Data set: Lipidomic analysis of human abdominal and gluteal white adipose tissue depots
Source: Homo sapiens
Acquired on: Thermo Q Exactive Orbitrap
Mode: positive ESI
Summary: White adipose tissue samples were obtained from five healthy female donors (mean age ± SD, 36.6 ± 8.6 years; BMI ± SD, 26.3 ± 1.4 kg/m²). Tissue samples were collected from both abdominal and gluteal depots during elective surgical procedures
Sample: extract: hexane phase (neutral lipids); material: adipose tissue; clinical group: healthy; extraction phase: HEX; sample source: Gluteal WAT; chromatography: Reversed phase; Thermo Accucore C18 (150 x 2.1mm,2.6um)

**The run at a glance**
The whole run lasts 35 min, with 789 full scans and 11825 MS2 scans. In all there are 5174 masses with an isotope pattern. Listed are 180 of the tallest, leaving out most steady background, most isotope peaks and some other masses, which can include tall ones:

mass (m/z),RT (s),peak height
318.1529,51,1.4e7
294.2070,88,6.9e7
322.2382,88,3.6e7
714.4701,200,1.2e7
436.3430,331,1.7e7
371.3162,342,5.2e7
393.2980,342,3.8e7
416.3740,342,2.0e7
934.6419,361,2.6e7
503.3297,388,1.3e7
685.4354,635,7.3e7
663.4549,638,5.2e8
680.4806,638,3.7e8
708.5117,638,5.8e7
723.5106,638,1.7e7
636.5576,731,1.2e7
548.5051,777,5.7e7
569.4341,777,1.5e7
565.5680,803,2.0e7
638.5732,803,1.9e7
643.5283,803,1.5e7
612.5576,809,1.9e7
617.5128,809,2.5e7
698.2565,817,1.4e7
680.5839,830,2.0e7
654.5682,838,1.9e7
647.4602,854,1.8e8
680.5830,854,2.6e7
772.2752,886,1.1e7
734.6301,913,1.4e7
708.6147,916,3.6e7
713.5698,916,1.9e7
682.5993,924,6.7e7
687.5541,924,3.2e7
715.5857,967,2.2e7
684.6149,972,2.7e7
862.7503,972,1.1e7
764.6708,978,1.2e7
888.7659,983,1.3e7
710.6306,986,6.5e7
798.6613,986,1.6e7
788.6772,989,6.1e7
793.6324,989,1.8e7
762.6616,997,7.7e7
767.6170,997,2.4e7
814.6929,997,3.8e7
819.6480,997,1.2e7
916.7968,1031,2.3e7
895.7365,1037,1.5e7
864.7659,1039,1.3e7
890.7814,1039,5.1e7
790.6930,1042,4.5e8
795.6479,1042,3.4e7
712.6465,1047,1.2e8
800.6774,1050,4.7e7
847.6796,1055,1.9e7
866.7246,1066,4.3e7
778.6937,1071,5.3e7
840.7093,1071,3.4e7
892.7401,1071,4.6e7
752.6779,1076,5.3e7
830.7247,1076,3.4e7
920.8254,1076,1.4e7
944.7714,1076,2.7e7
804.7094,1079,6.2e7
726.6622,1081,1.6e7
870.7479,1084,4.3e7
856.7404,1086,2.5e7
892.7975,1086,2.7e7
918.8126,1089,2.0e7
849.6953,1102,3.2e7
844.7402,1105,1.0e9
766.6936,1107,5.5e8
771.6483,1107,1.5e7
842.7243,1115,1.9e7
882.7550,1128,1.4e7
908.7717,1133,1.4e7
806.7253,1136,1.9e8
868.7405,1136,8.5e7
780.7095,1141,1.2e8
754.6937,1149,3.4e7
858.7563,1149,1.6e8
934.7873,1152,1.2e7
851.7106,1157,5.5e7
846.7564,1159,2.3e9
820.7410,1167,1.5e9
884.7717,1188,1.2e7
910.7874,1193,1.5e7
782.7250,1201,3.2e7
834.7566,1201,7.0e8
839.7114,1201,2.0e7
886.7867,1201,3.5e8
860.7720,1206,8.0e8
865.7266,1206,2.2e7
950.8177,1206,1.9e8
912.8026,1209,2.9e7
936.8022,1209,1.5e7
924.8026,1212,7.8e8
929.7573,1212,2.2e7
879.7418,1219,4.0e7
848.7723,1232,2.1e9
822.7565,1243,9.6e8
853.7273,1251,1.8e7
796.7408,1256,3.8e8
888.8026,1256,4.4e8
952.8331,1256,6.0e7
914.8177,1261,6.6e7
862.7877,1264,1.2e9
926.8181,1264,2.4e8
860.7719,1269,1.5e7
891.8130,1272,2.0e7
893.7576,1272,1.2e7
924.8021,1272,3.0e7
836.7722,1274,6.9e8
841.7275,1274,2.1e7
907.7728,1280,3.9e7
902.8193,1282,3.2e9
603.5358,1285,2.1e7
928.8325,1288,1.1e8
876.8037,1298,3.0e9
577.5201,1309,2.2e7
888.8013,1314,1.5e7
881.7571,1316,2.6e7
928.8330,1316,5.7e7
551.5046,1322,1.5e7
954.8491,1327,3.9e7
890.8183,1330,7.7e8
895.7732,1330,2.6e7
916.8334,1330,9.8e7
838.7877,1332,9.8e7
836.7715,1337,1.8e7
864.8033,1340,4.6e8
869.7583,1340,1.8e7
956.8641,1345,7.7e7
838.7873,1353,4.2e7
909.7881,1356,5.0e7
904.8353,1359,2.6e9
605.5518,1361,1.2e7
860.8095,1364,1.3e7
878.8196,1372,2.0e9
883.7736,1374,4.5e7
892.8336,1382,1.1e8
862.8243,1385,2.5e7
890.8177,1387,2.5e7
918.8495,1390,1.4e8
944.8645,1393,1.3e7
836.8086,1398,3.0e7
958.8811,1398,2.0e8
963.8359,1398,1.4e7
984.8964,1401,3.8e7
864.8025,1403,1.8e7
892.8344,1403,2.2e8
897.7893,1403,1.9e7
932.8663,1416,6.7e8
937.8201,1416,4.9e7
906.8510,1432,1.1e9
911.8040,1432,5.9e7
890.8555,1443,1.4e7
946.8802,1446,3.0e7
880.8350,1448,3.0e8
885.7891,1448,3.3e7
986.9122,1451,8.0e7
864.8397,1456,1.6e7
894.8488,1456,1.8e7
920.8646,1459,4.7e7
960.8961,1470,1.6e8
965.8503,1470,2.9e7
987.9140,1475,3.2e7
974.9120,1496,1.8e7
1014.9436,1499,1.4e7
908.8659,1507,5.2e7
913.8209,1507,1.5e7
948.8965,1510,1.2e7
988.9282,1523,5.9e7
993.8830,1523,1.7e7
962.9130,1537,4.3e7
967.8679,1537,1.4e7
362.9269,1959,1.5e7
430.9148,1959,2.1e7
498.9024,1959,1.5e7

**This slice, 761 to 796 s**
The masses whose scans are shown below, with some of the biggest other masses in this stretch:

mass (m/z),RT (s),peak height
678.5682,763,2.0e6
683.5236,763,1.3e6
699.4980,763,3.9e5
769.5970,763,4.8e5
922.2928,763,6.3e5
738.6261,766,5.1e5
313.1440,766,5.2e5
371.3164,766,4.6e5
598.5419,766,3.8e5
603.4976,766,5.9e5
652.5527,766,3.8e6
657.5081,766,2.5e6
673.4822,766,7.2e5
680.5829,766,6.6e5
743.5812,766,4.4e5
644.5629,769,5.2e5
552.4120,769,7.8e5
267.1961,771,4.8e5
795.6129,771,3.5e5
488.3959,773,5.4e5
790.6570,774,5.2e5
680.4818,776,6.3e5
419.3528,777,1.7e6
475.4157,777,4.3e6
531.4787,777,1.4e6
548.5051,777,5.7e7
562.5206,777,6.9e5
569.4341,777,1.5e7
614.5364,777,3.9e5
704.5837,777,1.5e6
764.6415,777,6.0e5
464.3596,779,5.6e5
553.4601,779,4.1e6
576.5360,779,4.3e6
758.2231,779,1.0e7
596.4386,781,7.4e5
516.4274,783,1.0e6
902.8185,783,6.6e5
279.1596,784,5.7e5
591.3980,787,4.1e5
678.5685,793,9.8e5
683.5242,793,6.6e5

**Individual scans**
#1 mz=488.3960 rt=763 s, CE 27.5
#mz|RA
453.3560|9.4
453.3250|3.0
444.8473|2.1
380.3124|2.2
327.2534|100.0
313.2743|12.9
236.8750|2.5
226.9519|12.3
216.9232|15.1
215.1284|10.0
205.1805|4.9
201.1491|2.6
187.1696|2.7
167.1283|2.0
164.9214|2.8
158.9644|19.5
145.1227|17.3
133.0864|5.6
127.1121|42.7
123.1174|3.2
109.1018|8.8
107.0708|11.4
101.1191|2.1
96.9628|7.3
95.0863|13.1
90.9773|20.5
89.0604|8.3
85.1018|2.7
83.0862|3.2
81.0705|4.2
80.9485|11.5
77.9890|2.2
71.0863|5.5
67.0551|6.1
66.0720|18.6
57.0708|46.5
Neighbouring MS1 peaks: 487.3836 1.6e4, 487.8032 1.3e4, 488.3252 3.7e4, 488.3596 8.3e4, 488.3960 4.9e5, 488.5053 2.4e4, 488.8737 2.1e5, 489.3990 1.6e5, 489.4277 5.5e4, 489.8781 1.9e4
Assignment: Ion formula C27H54NO6+; adduct and structure open.

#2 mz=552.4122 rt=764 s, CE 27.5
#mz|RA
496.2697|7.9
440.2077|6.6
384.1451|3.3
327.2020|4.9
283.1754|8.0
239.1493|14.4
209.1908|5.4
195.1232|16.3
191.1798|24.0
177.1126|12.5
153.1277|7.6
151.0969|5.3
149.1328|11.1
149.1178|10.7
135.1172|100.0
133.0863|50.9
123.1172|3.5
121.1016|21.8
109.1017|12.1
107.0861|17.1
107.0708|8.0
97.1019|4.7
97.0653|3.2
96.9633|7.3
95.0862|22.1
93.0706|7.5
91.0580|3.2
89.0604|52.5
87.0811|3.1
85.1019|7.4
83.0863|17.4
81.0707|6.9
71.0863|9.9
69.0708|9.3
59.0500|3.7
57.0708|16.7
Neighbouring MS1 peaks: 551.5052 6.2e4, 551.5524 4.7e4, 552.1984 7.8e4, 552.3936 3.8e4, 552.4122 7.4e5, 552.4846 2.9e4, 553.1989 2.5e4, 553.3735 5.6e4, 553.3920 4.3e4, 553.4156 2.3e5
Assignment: Ion formula probably C28H58NO9+.
Assigned peaks: m/z 327.2020 C14H31O8+; m/z 239.1493 C10H23O6+; m/z 209.1908 C14H25O+; m/z 195.1232 C8H19O5+; m/z 191.1798 C14H23+; m/z 177.1126 C8H17O4+; m/z 153.1277 C10H17O+; m/z 151.0969 C6H15O4+; m/z 133.0863 C6H13O3+; m/z 109.1017 C8H13+; m/z 107.0861 C8H11+; m/z 107.0708 C4H11O3+; m/z 97.1019 C7H13+; m/z 95.0862 C7H11+; m/z 93.0706 C7H9+; m/z 89.0604 C4H9O2+; m/z 85.1019 C6H13+; m/z 83.0863 C6H11+; m/z 81.0707 C6H9+; m/z 71.0863 C5H11+; m/z 69.0708 C5H9+; m/z 57.0708 C4H9+

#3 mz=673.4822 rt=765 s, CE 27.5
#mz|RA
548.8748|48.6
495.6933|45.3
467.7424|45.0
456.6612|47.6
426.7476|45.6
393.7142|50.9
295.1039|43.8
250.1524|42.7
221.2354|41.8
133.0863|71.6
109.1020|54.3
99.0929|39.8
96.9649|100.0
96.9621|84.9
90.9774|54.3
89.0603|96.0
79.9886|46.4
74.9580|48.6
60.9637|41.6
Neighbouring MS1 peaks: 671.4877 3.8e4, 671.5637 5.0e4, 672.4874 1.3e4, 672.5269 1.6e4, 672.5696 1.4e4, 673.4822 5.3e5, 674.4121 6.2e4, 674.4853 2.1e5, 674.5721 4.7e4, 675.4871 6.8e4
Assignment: Ion formula C39H70KO6+; adduct and structure open. This ion alone may not settle the call. Much of the strong signal is not assigned to this ion.

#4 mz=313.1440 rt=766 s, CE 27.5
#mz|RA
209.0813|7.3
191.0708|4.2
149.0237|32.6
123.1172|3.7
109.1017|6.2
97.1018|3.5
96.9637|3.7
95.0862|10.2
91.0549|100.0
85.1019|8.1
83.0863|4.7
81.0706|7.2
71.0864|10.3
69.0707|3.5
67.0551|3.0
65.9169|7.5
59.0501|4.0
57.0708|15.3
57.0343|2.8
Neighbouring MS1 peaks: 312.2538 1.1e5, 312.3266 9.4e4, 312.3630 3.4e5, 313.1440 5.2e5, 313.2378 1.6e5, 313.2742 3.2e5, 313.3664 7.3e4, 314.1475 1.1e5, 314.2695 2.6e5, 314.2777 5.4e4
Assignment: [M+H]+ of C19H20O4; probably Benzyl butyl phthalate, CCCCOC(=O)c1ccccc1C(=O)OCc1ccccc1 or a near isomer. Likely class: Benzene and substituted derivatives. The spectrum may be mixed.
Assigned peaks: m/z 209.0813 C11H13O4+; m/z 191.0708 C11H11O3+; m/z 149.0237 C8H5O3+; m/z 109.1017 C8H13+; m/z 95.0862 C7H11+; m/z 91.0549 C7H7+; m/z 85.1019 C6H13+; m/z 83.0863 C6H11+; m/z 81.0706 C6H9+; m/z 71.0864 C5H11+; m/z 57.0708 C4H9+

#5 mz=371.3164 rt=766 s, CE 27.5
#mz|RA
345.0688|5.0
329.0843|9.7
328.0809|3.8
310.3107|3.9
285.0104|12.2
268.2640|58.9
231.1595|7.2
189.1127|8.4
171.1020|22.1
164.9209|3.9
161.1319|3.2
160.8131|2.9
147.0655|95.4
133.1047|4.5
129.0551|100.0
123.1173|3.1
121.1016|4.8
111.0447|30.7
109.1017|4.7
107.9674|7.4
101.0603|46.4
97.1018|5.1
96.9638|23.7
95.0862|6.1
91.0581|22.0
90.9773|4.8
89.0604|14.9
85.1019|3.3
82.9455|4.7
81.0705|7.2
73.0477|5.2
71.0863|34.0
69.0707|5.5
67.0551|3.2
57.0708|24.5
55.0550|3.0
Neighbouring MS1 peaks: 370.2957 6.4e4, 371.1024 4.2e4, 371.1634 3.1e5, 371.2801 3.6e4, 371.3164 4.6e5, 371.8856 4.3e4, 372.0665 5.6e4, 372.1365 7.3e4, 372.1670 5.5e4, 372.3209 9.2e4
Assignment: Tentatively Di(2-ethylhexyl) adipate, CCCCC(CC)COC(=O)CCCCC(=O)OCC(CC)CCCC (C22H42O4, [M+H]+). Likely class: Fatty Acyls. The spectrum may be mixed.
Assigned peaks: m/z 231.1595 C12H23O4+; m/z 189.1127 C9H17O4+; m/z 171.1020 C9H15O3+; m/z 147.0655 C6H11O4+; m/z 129.0551 C6H9O3+; m/z 111.0447 C6H7O2+; m/z 109.1017 C8H13+; m/z 101.0603 C5H9O2+; m/z 97.1018 C7H13+; m/z 95.0862 C7H11+; m/z 81.0705 C6H9+; m/z 71.0863 C5H11+; m/z 69.0707 C5H9+; m/z 57.0708 C4H9+
Candidates for C22H42O4 [M+H]+, with the chance of each: Di(2-ethylhexyl) adipate, CCCCC(CC)COC(=O)CCCCC(=O)OCC(CC)CCCC 67%; Dioctyl adipate, CCCCCCCCOC(=O)CCCCC(=O)OCCCCCCCC 8%; other 25%

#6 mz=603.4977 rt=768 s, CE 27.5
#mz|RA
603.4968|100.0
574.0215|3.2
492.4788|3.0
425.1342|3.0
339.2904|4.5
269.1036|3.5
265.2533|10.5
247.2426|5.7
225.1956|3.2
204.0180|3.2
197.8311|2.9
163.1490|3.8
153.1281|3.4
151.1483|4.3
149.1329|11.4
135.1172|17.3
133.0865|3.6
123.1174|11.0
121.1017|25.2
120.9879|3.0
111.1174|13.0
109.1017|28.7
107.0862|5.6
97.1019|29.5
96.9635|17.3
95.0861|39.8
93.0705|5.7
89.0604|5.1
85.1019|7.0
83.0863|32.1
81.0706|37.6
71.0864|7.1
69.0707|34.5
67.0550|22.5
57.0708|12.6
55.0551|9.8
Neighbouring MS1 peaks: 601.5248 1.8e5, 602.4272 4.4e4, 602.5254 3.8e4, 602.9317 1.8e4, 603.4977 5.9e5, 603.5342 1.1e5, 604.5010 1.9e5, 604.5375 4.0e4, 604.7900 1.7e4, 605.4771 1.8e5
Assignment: Ion formula probably C36H68NaO5+.
Assigned peaks: m/z 603.4968 precursor; m/z 339.2904 C21H39O3+; m/z 265.2533 C18H33O+; m/z 247.2426 C18H31+; m/z 163.1490 C12H19+; m/z 153.1281 C10H17O+; m/z 151.1483 C11H19+; m/z 111.1174 C8H15+; m/z 109.1017 C8H13+; m/z 107.0862 C8H11+; m/z 97.1019 C7H13+; m/z 95.0861 C7H11+; m/z 93.0705 C7H9+; m/z 85.1019 C6H13+; m/z 83.0863 C6H11+; m/z 81.0706 C6H9+; m/z 71.0864 C5H11+; m/z 69.0707 C5H9+; m/z 67.0550 C5H7+; m/z 57.0708 C4H9+; m/z 55.0551 C4H7+

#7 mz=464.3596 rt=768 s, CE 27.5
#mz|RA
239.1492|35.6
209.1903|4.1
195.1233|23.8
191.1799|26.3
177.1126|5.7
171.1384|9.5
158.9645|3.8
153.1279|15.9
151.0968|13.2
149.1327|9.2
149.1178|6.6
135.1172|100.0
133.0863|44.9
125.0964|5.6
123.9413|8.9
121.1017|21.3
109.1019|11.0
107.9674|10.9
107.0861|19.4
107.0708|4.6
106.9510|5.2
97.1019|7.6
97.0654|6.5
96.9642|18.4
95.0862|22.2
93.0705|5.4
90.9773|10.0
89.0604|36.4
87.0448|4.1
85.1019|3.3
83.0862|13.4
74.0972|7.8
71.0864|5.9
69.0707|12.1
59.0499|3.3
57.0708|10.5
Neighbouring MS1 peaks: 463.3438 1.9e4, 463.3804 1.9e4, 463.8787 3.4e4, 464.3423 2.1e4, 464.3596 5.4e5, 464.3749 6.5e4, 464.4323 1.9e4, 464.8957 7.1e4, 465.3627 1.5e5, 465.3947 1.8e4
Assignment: Ion formula probably C24H50NO7+. The call may need more than this one scan.
Assigned peaks: m/z 239.1492 C10H23O6+; m/z 209.1903 C14H25O+; m/z 195.1233 C8H19O5+; m/z 191.1799 C14H23+; m/z 171.1384 C10H19O2+; m/z 153.1279 C10H17O+; m/z 151.0968 C6H15O4+; m/z 125.0964 C8H13O+; m/z 109.1019 C8H13+; m/z 107.0861 C8H11+; m/z 107.0708 C4H11O3+; m/z 97.1019 C7H13+; m/z 97.0654 C6H9O+; m/z 95.0862 C7H11+; m/z 93.0705 C7H9+; m/z 87.0448 C4H7O2+; m/z 83.0862 C6H11+; m/z 71.0864 C5H11+; m/z 69.0707 C5H9+; m/z 57.0708 C4H9+
Candidates for C24H46O7 [M+NH4]+, with the chance of each: Tetraethylene glycol di(2-ethylhexanoate), CCCCC(CC)C(=O)OCCOCCOCCOCCOC(=O)C(CC)CCCC 48%; 2-[2-[2-(2-octanoyloxyethoxy)ethoxy]ethoxy]ethyl octanoate, CCCCCCCC(=O)OCCOCCOCCOCCOC(=O)CCCCCCC 3%; other 49%

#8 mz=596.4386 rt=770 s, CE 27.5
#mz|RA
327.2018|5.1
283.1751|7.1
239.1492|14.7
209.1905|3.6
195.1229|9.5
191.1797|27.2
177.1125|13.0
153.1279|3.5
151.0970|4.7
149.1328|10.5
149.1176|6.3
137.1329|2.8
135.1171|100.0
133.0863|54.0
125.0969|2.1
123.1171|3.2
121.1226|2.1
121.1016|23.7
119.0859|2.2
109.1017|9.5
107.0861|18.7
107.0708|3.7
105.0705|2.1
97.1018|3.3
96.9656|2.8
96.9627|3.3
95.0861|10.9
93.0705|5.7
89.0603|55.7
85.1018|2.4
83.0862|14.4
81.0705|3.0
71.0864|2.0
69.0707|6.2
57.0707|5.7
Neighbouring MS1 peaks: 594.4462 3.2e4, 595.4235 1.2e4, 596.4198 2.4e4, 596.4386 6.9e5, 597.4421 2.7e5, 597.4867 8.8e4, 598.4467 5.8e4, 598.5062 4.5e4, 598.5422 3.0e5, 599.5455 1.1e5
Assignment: Ion formula probably C30H62NO10+.
Assigned peaks: m/z 327.2018 C14H31O8+; m/z 239.1492 C10H23O6+; m/z 195.1229 C8H19O5+; m/z 191.1797 C14H23+; m/z 177.1125 C8H17O4+; m/z 151.0970 C6H15O4+; m/z 133.0863 C6H13O3+; m/z 109.1017 C8H13+; m/z 107.0861 C8H11+; m/z 95.0861 C7H11+; m/z 93.0705 C7H9+; m/z 89.0603 C4H9O2+; m/z 83.0862 C6H11+; m/z 69.0707 C5H9+; m/z 57.0707 C4H9+

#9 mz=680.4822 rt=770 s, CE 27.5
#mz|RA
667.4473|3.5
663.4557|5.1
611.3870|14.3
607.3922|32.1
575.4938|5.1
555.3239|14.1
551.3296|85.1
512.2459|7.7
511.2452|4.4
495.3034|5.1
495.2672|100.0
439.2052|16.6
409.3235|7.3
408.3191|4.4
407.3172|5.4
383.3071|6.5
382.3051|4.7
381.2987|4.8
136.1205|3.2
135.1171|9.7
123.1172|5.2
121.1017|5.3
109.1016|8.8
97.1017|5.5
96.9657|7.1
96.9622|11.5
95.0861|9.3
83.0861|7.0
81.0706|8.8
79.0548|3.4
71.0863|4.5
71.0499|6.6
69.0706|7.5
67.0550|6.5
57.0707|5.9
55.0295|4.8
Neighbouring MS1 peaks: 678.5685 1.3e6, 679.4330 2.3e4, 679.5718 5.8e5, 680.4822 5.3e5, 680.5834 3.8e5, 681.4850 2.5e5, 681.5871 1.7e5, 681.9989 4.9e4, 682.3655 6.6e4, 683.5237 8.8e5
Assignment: [M+NH4]+ of C42H63O4P; a weak lead is Tris(2,4-di-tert-butylphenyl)phosphate, CC(C)(C)c1ccc(OP(=O)(Oc2ccc(C(C)(C)C)cc2C(C)(C)C)Oc2ccc(C(C)(C)C)cc2C(C)(C)C)c(C(C)(C)C)c1 or something close to it. Likely class: Organic phosphoric acids and derivatives.
Assigned peaks: m/z 663.4557 C42H64O4P+ loss of NH3; m/z 607.3922 C38H56O4P+ loss of C4H11N; m/z 551.3296 C34H48O4P+; m/z 495.3034 C31H44O3P+; m/z 495.2672 C30H40O4P+; m/z 439.2052 C26H32O4P+; m/z 109.1016 C8H13+; m/z 97.1017 C7H13+; m/z 95.0861 C7H11+; m/z 83.0861 C6H11+; m/z 81.0706 C6H9+; m/z 71.0863 C5H11+; m/z 71.0499 C4H7O+; m/z 69.0706 C5H9+; m/z 67.0550 C5H7+; m/z 57.0707 C4H9+
Candidates for C42H63O4P [M+NH4]+, with the chance of each: Tris(2,4-di-tert-butylphenyl)phosphate, CC(C)(C)c1ccc(OP(=O)(Oc2ccc(C(C)(C)C)cc2C(C)(C)C)Oc2ccc(C(C)(C)C)cc2C(C)(C)C)c(C(C)(C)C)c1 30%; other 70%

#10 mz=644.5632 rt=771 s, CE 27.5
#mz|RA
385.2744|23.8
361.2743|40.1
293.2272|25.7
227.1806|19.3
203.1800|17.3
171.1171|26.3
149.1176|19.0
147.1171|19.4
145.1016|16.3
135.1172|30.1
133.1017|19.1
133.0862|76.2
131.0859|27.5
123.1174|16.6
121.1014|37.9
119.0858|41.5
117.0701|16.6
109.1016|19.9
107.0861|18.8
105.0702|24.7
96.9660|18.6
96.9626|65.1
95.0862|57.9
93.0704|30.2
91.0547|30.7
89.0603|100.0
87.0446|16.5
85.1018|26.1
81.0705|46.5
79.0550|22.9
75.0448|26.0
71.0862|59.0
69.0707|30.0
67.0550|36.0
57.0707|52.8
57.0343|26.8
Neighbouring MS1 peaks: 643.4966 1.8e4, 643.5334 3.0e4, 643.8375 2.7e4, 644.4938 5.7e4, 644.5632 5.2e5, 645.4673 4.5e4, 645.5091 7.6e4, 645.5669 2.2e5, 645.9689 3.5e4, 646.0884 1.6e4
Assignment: Fragments with one fitting formula: 171.1171 C13H15+, 147.1171 C11H15+, 145.1016 C11H13+, 133.1017 C10H13+, 133.0862 C6H13O3+, 131.0859 C10H11+, 119.0858 C9H11+, 117.0701 C9H9+, 109.1016 C8H13+, 107.0861 C8H11+, 105.0702 C8H9+, 95.0862 C7H11+, 93.0704 C7H9+, 91.0547 C7H7+, 89.0603 C4H9O2+, 87.0446 C4H7O2+, 85.1018 C6H13+, 81.0705 C6H9+, 79.0550 C6H7+, 75.0448 C3H7O2+, 71.0862 C5H11+, 69.0707 C5H9+, 67.0550 C5H7+, 57.0707 C4H9+, 57.0343 C3H5O+. Often a marker: 133.0862 (polyethylene glycol unit), 91.0547 (benzyl or tropylium), 89.0603 (polyethylene glycol unit); isomers are possible.

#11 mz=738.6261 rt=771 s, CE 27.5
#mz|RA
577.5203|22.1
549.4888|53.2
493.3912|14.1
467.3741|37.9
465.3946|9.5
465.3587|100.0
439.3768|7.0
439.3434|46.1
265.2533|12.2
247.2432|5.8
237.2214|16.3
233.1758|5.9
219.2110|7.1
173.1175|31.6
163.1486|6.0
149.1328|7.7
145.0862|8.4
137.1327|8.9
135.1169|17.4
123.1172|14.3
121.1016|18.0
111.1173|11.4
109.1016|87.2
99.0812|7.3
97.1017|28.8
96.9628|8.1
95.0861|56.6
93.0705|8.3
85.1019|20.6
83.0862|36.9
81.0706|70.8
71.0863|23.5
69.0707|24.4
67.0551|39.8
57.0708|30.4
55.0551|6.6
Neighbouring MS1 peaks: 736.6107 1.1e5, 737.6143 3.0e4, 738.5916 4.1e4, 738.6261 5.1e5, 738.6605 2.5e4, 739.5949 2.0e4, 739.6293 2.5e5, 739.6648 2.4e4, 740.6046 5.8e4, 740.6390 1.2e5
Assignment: Ion formula probably C44H84NO7+.
Assigned peaks: m/z 577.5203 C37H69O4+; m/z 549.4888 C35H65O4+; m/z 493.3912 C30H53O5+; m/z 467.3741 C28H51O5+; m/z 465.3946 C29H53O4+; m/z 465.3587 C28H49O5+; m/z 439.3434 C26H47O5+; m/z 265.2533 C18H33O+; m/z 247.2432 C18H31+; m/z 233.1758 C12H25O4+; m/z 219.2110 C16H27+; m/z 173.1175 C9H17O3+; m/z 163.1486 C12H19+; m/z 145.0862 C7H13O3+; m/z 111.1173 C8H15+; m/z 109.1016 C8H13+; m/z 99.0812 C6H11O+; m/z 97.1017 C7H13+; m/z 95.0861 C7H11+; m/z 93.0705 C7H9+; m/z 85.1019 C6H13+; m/z 83.0862 C6H11+; m/z 81.0706 C6H9+; m/z 71.0863 C5H11+; m/z 69.0707 C5H9+; m/z 67.0551 C5H7+; m/z 57.0708 C4H9+; m/z 55.0551 C4H7+

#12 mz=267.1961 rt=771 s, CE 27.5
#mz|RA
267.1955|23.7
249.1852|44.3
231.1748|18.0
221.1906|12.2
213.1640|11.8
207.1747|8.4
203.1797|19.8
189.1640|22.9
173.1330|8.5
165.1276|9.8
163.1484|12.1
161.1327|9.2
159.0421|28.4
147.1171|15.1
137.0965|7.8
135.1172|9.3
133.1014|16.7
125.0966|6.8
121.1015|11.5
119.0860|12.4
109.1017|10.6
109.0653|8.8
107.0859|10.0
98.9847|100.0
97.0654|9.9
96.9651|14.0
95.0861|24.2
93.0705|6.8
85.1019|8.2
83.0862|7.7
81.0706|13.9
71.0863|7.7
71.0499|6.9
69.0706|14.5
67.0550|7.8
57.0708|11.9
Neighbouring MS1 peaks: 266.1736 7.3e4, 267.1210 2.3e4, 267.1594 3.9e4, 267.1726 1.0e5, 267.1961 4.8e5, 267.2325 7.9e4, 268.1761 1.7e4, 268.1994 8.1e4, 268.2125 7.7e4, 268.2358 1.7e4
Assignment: Ion formula C16H27O3+; adduct and structure open.
Assigned peaks: m/z 267.1955 precursor; m/z 249.1852 C16H25O2+ loss of H2O; m/z 231.1748 C16H23O+ loss of 2 H2O; m/z 221.1906 C15H25O+ loss of CH2O2; m/z 213.1640 C16H21+ loss of 3 H2O; m/z 207.1747 C14H23O+ loss of C2H4O2; m/z 203.1797 C15H23+ loss of CH2O2 + H2O; m/z 189.1640 C14H21+ loss of C2H6O3; m/z 173.1330 C13H17+; m/z 165.1276 C11H17O+; m/z 163.1484 C12H19+; m/z 161.1327 C12H17+; m/z 147.1171 C11H15+; m/z 137.0965 C9H13O+; m/z 133.1014 C10H13+; m/z 125.0966 C8H13O+; m/z 119.0860 C9H11+; m/z 109.1017 C8H13+; m/z 109.0653 C7H9O+; m/z 107.0859 C8H11+; m/z 97.0654 C6H9O+; m/z 95.0861 C7H11+; m/z 93.0705 C7H9+; m/z 85.1019 C6H13+; m/z 83.0862 C6H11+; m/z 81.0706 C6H9+; m/z 71.0863 C5H11+; m/z 71.0499 C4H7O+; m/z 69.0706 C5H9+; m/z 67.0550 C5H7+; m/z 57.0708 C4H9+

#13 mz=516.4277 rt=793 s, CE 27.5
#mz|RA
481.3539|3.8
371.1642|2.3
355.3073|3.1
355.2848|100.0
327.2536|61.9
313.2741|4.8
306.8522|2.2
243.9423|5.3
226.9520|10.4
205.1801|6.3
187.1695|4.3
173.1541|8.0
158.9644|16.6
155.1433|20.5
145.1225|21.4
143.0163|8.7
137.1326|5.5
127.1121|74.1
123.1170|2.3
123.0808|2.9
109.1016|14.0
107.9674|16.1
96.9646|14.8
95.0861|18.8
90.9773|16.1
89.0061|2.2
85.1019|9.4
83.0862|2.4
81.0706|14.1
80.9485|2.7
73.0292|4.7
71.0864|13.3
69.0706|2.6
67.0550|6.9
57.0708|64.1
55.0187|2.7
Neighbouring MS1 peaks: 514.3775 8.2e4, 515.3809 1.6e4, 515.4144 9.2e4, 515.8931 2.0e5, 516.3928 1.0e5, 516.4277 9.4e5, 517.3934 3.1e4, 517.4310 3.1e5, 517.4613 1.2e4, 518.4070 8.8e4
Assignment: C29H58NO6+; most likely C29H54O6 as [M+NH4]+. No structure assigned. Likely class: Glycerolipids.
Assigned peaks: m/z 355.2848 C21H39O4+; m/z 327.2536 C19H35O4+; m/z 205.1801 C11H25O3+; m/z 187.1695 C11H23O2+; m/z 173.1541 C10H21O2+; m/z 155.1433 C10H19O+; m/z 145.1225 C8H17O2+; m/z 127.1121 C8H15O+; m/z 109.1016 C8H13+; m/z 95.0861 C7H11+; m/z 85.1019 C6H13+; m/z 81.0706 C6H9+; m/z 73.0292 C3H5O2+; m/z 71.0864 C5H11+; m/z 67.0550 C5H7+; m/z 57.0708 C4H9+

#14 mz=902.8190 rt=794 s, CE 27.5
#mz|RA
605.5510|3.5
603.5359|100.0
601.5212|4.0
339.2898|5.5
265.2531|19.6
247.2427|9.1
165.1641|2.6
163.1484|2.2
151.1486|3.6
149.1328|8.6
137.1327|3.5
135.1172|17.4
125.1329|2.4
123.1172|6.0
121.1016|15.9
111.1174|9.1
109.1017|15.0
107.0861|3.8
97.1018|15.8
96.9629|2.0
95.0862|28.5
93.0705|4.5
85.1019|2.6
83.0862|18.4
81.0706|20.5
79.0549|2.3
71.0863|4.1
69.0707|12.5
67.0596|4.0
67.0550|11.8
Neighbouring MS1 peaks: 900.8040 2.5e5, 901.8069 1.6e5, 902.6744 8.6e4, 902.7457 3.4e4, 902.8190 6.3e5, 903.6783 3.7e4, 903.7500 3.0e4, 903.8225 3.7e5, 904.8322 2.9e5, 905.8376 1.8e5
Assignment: Lipid: TG 54:3 (C57H104O6, [M+NH4]+).
Assigned peaks: m/z 603.5359 C39H71O4+; m/z 265.2531 C18H33O+; m/z 247.2427 C18H31+; m/z 111.1174 C8H15+; m/z 109.1017 C8H13+; m/z 97.1018 C7H13+; m/z 95.0862 C7H11+; m/z 93.0705 C7H9+; m/z 83.0862 C6H11+; m/z 81.0706 C6H9+; m/z 71.0863 C5H11+; m/z 69.0707 C5H9+; m/z 67.0550 C5H7+

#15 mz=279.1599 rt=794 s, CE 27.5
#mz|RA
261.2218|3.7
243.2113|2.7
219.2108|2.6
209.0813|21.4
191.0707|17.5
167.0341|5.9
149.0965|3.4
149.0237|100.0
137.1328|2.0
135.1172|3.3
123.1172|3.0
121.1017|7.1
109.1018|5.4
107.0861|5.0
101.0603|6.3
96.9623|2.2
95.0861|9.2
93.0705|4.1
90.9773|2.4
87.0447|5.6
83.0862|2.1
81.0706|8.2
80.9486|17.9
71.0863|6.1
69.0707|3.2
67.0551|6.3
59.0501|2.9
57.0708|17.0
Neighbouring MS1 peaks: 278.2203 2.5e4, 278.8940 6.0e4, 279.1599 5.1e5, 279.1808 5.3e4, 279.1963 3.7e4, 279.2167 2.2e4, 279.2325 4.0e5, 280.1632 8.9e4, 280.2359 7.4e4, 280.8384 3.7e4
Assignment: C16H23O4+; most likely C16H22O4 as [M+H]+. No structure assigned.
Assigned peaks: m/z 209.0813 C11H13O4+ loss of C5H10; m/z 191.0707 C11H11O3+ loss of C5H12O; m/z 167.0341 C8H7O4+; m/z 149.0237 C8H5O3+; m/z 109.1018 C8H13+; m/z 107.0861 C8H11+; m/z 101.0603 C5H9O2+; m/z 95.0861 C7H11+; m/z 93.0705 C7H9+; m/z 87.0447 C4H7O2+; m/z 81.0706 C6H9+; m/z 71.0863 C5H11+; m/z 67.0551 C5H7+; m/z 57.0708 C4H9+
Candidates for C16H22O4 [M+H]+, with the chance of each: 2-O-pentan-2-yl 1-O-propyl benzene-1,2-dicarboxylate, CCCOC(=O)c1ccccc1C(=O)OC(C)CCC 6%; Dibutyl phthalate, CCCCOC(=O)c1ccccc1C(=O)OCCCC 4%; Diisobutyl phthalate, CC(C)COC(=O)c1ccccc1C(=O)OCC(C)C 3%; other 87%

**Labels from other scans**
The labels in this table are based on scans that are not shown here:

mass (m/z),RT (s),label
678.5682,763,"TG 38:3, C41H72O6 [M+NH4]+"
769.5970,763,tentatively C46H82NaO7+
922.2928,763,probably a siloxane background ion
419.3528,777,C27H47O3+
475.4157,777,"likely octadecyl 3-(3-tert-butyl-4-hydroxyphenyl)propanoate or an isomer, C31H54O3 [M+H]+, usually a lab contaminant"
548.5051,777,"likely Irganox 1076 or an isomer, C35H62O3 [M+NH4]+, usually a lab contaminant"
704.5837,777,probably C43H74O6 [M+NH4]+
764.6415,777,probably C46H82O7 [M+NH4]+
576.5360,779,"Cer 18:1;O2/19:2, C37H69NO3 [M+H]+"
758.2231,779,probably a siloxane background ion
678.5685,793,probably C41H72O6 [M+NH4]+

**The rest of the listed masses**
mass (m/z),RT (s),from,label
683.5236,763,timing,probably [M+Na]+ of the molecule that gives 678.5682 (TG 38:3)
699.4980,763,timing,probably [M+K]+ of the molecule that gives 678.5682 (TG 38:3)
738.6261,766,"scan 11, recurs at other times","tentatively C44H84NO7+ (perhaps background, or a peak's tail)"
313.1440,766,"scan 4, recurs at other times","likely Benzyl butyl phthalate or an isomer, C19H20O4 [M+H]+ (the spectrum may be mixed), usually a lab contaminant (perhaps background, or a peak's tail)"
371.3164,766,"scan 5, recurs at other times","tentatively Di(2-ethylhexyl) adipate, C22H42O4 [M+H]+ (the spectrum may be mixed), usually a lab contaminant (perhaps background, or a peak's tail)"
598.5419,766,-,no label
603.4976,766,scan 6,tentatively C36H68NaO5+
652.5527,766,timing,probably [M+NH4]+ of the molecule that gives 673.4822 (C39H70O6)
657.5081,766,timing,probably [M+Na]+ of the molecule that gives 673.4822 (C39H70O6)
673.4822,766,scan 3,"probably C39H70KO6+ (the spectrum may be mixed), which with 657.5081 and 652.5527 fits [M+K]+ of C39H70O6"
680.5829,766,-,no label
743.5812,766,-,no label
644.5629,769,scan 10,no label
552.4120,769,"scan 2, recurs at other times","tentatively C28H58NO9+ (perhaps background, or a peak's tail)"
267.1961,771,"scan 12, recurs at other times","C16H27O3+ (perhaps background, or a peak's tail)"
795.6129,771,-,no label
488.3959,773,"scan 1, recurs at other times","probably C27H54NO6+ (perhaps background, or a peak's tail)"
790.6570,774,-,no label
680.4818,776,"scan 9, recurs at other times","tentatively Tris(2,4-di-tert-butylphenyl)phosphate or an isomer, C42H63O4P [M+NH4]+, usually a lab contaminant (perhaps background, or a peak's tail)"
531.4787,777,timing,"probably [M+H]+ of the molecule that gives 548.5051 (likely Irganox 1076 or an isomer), usually a lab contaminant"
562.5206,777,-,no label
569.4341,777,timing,"probably [M+K]+ of the molecule that gives 548.5051 (likely Irganox 1076 or an isomer), usually a lab contaminant"
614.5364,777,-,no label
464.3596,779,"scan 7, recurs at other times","tentatively C24H50NO7+ (perhaps background, or a peak's tail)"
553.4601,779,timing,"probably [M+Na]+ of the molecule that gives 548.5051 (likely Irganox 1076 or an isomer), usually a lab contaminant"
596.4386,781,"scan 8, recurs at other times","tentatively C30H62NO10+ (perhaps background, or a peak's tail)"
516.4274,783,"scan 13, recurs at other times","probably C29H54O6 [M+NH4]+ (perhaps background, or a peak's tail)"
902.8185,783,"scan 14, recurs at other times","TG 54:3, C57H104O6 [M+NH4]+ (perhaps background, or a peak's tail)"
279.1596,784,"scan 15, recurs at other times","probably C16H22O4 [M+H]+ (perhaps background, or a peak's tail)"
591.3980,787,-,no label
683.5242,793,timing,probably [M+Na]+ of the molecule that gives 678.5685 (C41H72O6)

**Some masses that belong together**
- At 763 s, 3 masses probably come from one molecule, TG 38:3 (C41H72O6): 678.5682 [M+NH4]+, 683.5236 [M+Na]+ and 699.4980 [M+K]+.
- At 766 s, 3 masses probably come from one molecule, C39H70O6: 673.4822 [M+K]+, 657.5081 [M+Na]+ and 652.5527 [M+NH4]+.
- At 777 s, 4 masses probably come from one molecule, likely Irganox 1076 or an isomer (C35H62O3), usually a lab contaminant: 548.5051 [M+NH4]+, 531.4787 [M+H]+, 553.4601 [M+Na]+ and 569.4341 [M+K]+.
- At 793 s, 2 masses probably come from one molecule, C41H72O6: 678.5685 [M+NH4]+ and 683.5242 [M+Na]+.